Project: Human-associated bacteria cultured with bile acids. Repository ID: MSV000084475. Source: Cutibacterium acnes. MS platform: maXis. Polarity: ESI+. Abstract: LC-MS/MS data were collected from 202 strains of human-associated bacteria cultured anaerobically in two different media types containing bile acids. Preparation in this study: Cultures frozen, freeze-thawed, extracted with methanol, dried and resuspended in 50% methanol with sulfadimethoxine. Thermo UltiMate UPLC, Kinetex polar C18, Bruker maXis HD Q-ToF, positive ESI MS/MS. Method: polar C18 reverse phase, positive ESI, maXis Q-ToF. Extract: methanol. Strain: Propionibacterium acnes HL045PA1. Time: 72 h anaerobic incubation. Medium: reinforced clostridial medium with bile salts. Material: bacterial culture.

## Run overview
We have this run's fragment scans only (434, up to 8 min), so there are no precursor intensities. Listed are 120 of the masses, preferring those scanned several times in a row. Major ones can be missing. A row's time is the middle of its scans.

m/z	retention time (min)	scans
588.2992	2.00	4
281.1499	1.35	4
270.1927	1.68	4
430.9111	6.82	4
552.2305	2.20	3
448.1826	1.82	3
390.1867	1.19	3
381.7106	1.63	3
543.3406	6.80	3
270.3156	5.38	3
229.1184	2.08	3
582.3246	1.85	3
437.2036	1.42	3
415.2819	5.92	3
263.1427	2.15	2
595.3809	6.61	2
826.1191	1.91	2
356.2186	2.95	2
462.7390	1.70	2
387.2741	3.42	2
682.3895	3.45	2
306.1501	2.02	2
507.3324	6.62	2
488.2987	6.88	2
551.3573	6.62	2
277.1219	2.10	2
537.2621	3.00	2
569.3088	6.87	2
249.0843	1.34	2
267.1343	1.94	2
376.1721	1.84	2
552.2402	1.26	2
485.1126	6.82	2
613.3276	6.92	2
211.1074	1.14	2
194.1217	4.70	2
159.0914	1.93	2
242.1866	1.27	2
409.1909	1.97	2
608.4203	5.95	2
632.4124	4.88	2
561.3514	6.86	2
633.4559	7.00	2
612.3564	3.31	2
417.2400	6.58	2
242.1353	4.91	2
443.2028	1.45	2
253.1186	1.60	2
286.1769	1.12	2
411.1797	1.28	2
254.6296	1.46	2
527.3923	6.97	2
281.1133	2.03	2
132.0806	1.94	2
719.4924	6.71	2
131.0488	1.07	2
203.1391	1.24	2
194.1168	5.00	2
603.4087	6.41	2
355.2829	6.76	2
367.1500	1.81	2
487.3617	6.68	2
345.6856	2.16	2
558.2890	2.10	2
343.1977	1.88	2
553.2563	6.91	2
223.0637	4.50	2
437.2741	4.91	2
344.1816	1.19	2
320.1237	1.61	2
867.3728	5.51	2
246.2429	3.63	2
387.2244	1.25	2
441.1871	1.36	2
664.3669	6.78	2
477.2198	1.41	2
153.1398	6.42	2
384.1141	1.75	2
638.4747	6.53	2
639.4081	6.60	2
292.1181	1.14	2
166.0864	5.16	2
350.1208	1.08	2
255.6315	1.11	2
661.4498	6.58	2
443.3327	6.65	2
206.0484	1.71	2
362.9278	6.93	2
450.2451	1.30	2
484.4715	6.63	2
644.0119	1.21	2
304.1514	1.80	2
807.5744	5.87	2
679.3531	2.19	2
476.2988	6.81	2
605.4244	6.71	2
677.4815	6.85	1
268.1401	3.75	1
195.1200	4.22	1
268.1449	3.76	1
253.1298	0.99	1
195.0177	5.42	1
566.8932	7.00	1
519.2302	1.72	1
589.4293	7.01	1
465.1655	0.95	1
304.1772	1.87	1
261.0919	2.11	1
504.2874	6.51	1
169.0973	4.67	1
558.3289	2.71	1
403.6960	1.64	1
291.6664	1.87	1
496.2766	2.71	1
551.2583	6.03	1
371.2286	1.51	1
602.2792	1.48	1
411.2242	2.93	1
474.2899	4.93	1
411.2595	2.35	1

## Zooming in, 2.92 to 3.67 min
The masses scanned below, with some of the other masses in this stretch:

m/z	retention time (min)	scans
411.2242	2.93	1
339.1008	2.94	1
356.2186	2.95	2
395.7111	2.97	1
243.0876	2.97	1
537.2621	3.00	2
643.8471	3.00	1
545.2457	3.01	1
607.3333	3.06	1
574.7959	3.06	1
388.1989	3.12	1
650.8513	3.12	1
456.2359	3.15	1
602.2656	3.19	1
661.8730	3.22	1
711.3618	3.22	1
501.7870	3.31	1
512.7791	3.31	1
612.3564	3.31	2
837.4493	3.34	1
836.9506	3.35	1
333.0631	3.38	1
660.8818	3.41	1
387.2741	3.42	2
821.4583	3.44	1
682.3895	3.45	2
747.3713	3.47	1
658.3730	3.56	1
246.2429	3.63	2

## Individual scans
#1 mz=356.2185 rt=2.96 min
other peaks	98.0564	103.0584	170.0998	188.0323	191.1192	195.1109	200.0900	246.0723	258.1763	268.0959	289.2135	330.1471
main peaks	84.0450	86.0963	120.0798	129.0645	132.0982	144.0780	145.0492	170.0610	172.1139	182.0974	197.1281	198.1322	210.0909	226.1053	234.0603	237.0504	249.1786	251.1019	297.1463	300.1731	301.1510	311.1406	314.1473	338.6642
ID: Ion formula probably C17H30N3O5+.

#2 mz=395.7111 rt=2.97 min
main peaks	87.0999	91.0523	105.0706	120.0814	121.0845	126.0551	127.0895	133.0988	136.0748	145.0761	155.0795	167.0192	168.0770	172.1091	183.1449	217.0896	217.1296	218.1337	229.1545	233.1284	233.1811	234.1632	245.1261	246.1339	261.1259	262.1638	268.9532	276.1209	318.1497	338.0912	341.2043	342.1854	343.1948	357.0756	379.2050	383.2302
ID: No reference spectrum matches. No confident formula. Low-mass fragments fit 145.0761 C9H9N2+, 126.0551 C6H8NO2+, 120.0814 C8H10N+, 105.0706 C8H9+.

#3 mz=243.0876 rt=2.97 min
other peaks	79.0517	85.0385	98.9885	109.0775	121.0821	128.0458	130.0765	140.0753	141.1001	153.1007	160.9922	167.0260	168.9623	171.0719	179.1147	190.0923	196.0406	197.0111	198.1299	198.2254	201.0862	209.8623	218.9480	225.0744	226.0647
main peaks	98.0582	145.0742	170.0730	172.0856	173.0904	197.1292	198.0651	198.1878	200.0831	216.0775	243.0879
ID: The ion is C12H11N4O2+. This scan alone may not settle the call.

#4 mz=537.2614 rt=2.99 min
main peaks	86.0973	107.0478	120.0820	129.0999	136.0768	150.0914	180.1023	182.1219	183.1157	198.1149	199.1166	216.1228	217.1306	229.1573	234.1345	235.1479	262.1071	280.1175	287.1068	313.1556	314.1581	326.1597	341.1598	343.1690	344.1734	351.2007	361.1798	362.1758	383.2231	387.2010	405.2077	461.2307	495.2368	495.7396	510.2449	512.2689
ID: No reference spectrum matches. No confident formula. Low-mass fragments fit 86.0973 C5H12N+.

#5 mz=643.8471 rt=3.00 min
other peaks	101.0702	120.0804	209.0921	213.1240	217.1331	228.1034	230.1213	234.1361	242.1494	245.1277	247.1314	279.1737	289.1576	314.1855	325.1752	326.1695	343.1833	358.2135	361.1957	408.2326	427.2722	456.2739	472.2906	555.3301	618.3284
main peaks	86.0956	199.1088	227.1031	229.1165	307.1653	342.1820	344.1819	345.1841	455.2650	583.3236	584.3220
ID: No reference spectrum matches. No confident formula. Low-mass fragments fit 120.0804 C8H10N+, 101.0702 C4H9N2O+, 86.0956 C5H12N+.

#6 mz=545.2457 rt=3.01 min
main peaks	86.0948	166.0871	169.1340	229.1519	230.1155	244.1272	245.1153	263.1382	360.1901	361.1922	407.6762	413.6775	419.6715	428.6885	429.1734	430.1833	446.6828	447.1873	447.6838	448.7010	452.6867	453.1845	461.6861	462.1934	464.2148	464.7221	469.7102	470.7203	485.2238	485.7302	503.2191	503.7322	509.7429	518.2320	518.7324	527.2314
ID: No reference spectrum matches. No confident formula. Precursor loses C2H4O2 to 485.2238. Low-mass fragments fit 169.1340 C9H17N2O+, 166.0871 C9H12NO2+.

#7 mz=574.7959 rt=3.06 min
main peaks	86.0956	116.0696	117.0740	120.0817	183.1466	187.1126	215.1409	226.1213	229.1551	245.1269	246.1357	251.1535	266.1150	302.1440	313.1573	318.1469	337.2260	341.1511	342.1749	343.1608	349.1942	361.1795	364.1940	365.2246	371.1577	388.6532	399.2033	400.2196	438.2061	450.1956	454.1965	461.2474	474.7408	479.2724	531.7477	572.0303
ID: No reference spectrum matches. No confident formula. Low-mass fragments fit 120.0817 C8H10N+, 86.0956 C5H12N+.

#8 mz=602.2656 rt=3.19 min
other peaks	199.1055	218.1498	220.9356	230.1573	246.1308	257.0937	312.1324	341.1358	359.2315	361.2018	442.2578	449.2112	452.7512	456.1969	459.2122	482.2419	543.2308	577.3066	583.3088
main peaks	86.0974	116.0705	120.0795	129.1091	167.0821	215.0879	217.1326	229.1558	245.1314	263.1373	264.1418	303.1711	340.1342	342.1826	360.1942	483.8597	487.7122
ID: C29H40N5O7S+; most likely C29H39N5O7S as [M+H]+. No structure assigned. This scan alone may not settle the call. Estimated probability 0.88.
Ranked candidates for C29H39N5O7S [M+H]+:
  CSCCC(NC(=O)C1CCC(=O)N1)C(=O)N1CCCC1C(=O)NC(Cc1ccccc1)C(=O)N1CCCC1C(=O)O (in silico) (18%)
  none of these (82%)

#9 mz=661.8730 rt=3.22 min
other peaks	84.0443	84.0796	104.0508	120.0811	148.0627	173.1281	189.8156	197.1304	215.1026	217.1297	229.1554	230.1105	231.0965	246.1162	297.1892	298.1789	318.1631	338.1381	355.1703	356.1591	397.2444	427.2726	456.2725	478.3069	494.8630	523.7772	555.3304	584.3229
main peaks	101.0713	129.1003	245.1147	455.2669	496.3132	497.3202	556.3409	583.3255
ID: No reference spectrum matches. No confident formula. Low-mass fragments fit 120.0811 C8H10N+, 101.0713 C4H9N2O+, 84.0443 C4H6NO+.

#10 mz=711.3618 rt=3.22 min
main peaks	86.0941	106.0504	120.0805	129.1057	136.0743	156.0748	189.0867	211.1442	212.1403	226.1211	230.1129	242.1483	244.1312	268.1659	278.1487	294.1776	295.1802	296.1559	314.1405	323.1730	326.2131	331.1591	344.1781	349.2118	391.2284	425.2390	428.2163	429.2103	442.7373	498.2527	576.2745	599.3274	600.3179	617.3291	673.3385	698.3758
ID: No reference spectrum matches. No confident formula. Low-mass fragments fit 120.0805 C8H10N+, 106.0504 C3H8NO3+.

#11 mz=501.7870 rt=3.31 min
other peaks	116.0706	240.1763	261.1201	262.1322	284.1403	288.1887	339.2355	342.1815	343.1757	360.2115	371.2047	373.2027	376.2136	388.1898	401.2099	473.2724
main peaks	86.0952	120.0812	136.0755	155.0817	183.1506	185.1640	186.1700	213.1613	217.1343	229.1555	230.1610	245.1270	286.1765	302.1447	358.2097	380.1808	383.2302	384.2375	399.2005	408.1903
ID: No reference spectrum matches. No confident formula. Low-mass fragments fit 120.0812 C8H10N+, 116.0706 C5H10NO2+.

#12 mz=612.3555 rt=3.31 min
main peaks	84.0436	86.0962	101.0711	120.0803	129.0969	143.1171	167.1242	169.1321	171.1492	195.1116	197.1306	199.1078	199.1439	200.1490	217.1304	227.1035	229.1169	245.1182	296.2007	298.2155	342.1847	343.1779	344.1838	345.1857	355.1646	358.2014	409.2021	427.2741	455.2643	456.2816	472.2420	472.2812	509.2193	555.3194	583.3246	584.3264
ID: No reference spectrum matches. No confident formula. Precursor loses C2H4 to 584.3264. Low-mass fragments fit 120.0803 C8H10N+, 101.0711 C4H9N2O+, 86.0962 C5H12N+, 84.0436 C4H6NO+.

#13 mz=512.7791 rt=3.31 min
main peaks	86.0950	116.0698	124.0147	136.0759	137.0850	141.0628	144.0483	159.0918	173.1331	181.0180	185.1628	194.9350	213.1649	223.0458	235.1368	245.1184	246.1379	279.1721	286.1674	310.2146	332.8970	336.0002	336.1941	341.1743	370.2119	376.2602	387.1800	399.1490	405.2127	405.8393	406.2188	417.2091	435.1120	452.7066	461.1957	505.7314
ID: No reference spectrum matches. No confident formula. Low-mass fragments fit 173.1331 C13H17+, 159.0918 C10H11N2+, 136.0759 C8H10NO+, 116.0698 C5H10NO2+.

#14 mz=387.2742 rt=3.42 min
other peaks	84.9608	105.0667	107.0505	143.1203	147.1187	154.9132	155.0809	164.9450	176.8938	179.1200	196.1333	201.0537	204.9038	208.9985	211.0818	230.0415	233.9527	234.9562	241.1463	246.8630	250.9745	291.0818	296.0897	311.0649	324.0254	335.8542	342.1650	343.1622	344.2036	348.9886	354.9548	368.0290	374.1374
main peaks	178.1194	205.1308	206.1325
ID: Ion formula probably C20H36N4NaO2+. This scan alone may not settle the call. Estimated probability 0.72.

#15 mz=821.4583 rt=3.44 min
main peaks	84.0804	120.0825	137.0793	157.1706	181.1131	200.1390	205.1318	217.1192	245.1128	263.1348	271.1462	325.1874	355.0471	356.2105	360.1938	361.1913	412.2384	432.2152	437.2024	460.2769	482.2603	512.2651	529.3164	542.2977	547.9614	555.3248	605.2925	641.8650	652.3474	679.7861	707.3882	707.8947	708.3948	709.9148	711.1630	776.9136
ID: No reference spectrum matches. No confident formula. Low-mass fragments fit 157.1706 C9H21N2+, 84.0804 C5H10N+.

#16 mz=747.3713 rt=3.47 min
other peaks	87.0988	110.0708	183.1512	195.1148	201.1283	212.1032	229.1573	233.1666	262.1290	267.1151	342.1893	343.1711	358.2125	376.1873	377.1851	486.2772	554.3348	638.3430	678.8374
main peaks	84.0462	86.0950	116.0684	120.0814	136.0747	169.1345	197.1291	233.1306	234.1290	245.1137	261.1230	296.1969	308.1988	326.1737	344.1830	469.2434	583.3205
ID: C39H51N6O9+; most likely C39H50N6O9 as [M+H]+. No structure assigned. This scan alone may not settle the call. Estimated probability 0.90.

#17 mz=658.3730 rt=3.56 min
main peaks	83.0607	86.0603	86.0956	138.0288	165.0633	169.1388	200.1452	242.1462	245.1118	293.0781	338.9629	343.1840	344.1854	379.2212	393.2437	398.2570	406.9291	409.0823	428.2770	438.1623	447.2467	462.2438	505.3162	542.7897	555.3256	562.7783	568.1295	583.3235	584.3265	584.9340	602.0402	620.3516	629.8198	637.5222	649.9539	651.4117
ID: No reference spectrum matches. No confident formula. Low-mass fragments fit 86.0956 C5H12N+, 86.0603 C4H8NO+, 83.0607 C4H7N2+.

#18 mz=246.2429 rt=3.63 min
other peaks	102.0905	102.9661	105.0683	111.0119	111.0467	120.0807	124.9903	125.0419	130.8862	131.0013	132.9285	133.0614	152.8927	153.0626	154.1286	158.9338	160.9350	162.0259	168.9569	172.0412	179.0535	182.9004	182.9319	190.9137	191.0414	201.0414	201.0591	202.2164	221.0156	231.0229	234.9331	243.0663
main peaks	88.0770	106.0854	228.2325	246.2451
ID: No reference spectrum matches. No confident formula. Precursor loses H2O to 228.2325. Low-mass fragments fit 106.0854 C4H12NO2+.

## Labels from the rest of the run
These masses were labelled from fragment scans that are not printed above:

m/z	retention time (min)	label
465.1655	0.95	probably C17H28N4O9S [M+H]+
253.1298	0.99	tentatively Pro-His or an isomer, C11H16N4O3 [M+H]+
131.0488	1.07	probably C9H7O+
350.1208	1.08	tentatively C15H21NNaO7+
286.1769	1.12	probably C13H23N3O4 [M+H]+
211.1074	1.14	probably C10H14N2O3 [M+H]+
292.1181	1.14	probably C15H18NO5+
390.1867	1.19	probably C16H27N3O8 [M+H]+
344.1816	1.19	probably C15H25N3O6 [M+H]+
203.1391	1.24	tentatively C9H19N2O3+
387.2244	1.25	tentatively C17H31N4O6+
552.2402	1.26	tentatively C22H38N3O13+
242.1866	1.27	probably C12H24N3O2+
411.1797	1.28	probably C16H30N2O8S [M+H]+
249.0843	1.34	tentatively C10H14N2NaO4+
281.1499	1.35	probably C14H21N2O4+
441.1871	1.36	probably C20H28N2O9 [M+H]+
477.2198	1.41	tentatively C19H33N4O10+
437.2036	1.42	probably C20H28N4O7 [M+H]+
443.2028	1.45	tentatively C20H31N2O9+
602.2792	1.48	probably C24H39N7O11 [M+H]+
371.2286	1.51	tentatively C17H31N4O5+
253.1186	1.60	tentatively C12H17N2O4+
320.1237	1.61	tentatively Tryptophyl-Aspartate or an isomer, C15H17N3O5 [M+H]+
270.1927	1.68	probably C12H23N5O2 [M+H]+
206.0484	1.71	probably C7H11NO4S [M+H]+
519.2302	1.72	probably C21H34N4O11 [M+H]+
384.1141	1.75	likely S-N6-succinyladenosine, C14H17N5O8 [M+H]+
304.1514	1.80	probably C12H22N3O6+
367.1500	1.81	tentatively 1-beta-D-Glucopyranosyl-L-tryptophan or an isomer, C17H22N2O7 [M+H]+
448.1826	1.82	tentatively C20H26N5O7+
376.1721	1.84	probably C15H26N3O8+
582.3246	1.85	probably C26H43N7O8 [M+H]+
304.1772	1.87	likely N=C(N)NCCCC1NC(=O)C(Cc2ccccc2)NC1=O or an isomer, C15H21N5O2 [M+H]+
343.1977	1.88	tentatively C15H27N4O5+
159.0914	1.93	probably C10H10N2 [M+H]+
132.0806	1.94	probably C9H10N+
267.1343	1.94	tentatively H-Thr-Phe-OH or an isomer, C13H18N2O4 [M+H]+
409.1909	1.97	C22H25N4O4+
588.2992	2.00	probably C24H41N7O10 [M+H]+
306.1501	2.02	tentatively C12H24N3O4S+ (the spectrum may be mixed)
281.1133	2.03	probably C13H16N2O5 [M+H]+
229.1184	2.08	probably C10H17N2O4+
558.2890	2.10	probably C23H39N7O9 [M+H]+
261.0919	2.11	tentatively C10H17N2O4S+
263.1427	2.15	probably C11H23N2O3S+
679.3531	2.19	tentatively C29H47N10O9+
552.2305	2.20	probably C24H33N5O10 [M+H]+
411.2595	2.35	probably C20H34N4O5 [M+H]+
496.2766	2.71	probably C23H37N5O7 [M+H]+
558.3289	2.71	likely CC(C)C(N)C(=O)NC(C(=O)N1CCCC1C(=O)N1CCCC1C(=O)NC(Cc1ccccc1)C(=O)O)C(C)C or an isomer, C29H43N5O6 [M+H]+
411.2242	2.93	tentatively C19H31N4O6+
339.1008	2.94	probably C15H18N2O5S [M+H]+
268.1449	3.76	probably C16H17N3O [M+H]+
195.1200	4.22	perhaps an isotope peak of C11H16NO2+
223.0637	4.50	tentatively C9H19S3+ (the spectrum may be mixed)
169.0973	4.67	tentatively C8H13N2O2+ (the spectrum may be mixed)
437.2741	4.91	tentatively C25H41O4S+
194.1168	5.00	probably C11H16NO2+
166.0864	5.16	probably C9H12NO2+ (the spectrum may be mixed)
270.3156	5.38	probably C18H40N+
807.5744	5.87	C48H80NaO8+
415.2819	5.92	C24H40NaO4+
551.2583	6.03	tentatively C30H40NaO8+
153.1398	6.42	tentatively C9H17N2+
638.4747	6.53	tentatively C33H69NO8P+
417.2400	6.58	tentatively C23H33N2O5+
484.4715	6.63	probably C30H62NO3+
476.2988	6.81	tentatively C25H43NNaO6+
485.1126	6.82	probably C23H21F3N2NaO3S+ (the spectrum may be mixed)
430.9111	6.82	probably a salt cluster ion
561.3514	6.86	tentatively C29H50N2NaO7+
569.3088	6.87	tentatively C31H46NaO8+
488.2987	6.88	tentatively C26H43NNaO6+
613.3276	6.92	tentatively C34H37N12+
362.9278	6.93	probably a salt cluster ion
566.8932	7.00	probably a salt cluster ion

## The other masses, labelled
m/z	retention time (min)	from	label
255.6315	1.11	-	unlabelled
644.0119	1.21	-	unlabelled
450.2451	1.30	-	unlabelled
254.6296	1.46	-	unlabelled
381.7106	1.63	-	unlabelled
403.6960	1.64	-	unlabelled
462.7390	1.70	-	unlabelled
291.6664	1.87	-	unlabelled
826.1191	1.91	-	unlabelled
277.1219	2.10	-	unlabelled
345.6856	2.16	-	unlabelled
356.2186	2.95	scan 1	tentatively C17H30N3O5+
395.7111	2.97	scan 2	unlabelled
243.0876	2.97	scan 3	probably C12H11N4O2+
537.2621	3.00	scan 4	unlabelled
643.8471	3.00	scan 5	unlabelled
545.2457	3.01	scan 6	unlabelled
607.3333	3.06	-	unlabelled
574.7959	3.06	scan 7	unlabelled
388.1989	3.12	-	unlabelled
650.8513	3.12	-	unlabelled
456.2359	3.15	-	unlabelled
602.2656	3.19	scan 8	probably C29H39N5O7S [M+H]+
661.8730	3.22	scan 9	unlabelled
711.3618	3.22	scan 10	unlabelled
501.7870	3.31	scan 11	unlabelled
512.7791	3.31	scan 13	unlabelled
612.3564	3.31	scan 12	unlabelled
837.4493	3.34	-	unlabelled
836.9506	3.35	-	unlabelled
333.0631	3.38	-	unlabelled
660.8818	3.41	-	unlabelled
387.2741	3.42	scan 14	tentatively C20H36N4NaO2+
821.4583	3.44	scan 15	unlabelled
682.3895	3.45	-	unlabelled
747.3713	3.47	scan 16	probably C39H50N6O9 [M+H]+
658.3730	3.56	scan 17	unlabelled
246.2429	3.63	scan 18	unlabelled
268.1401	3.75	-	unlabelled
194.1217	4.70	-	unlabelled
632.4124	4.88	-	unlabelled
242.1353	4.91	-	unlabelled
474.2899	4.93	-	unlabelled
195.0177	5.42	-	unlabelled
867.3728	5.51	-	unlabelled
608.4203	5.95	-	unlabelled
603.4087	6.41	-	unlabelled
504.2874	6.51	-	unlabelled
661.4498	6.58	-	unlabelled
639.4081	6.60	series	probably an ethoxylated polymer, in a series with steps of C2H4O
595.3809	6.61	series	probably an ethoxylated polymer, in a series with steps of C2H4O
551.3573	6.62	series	probably an ethoxylated polymer, in a series with steps of C2H4O
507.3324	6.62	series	probably an ethoxylated polymer, in a series with steps of C2H4O
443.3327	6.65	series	probably an ethoxylated polymer, in a series with steps of C2H4O
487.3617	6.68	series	probably an ethoxylated polymer, in a series with steps of C2H4O
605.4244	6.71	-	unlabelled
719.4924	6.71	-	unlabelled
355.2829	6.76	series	probably an ethoxylated polymer, in a series with steps of C2H4O
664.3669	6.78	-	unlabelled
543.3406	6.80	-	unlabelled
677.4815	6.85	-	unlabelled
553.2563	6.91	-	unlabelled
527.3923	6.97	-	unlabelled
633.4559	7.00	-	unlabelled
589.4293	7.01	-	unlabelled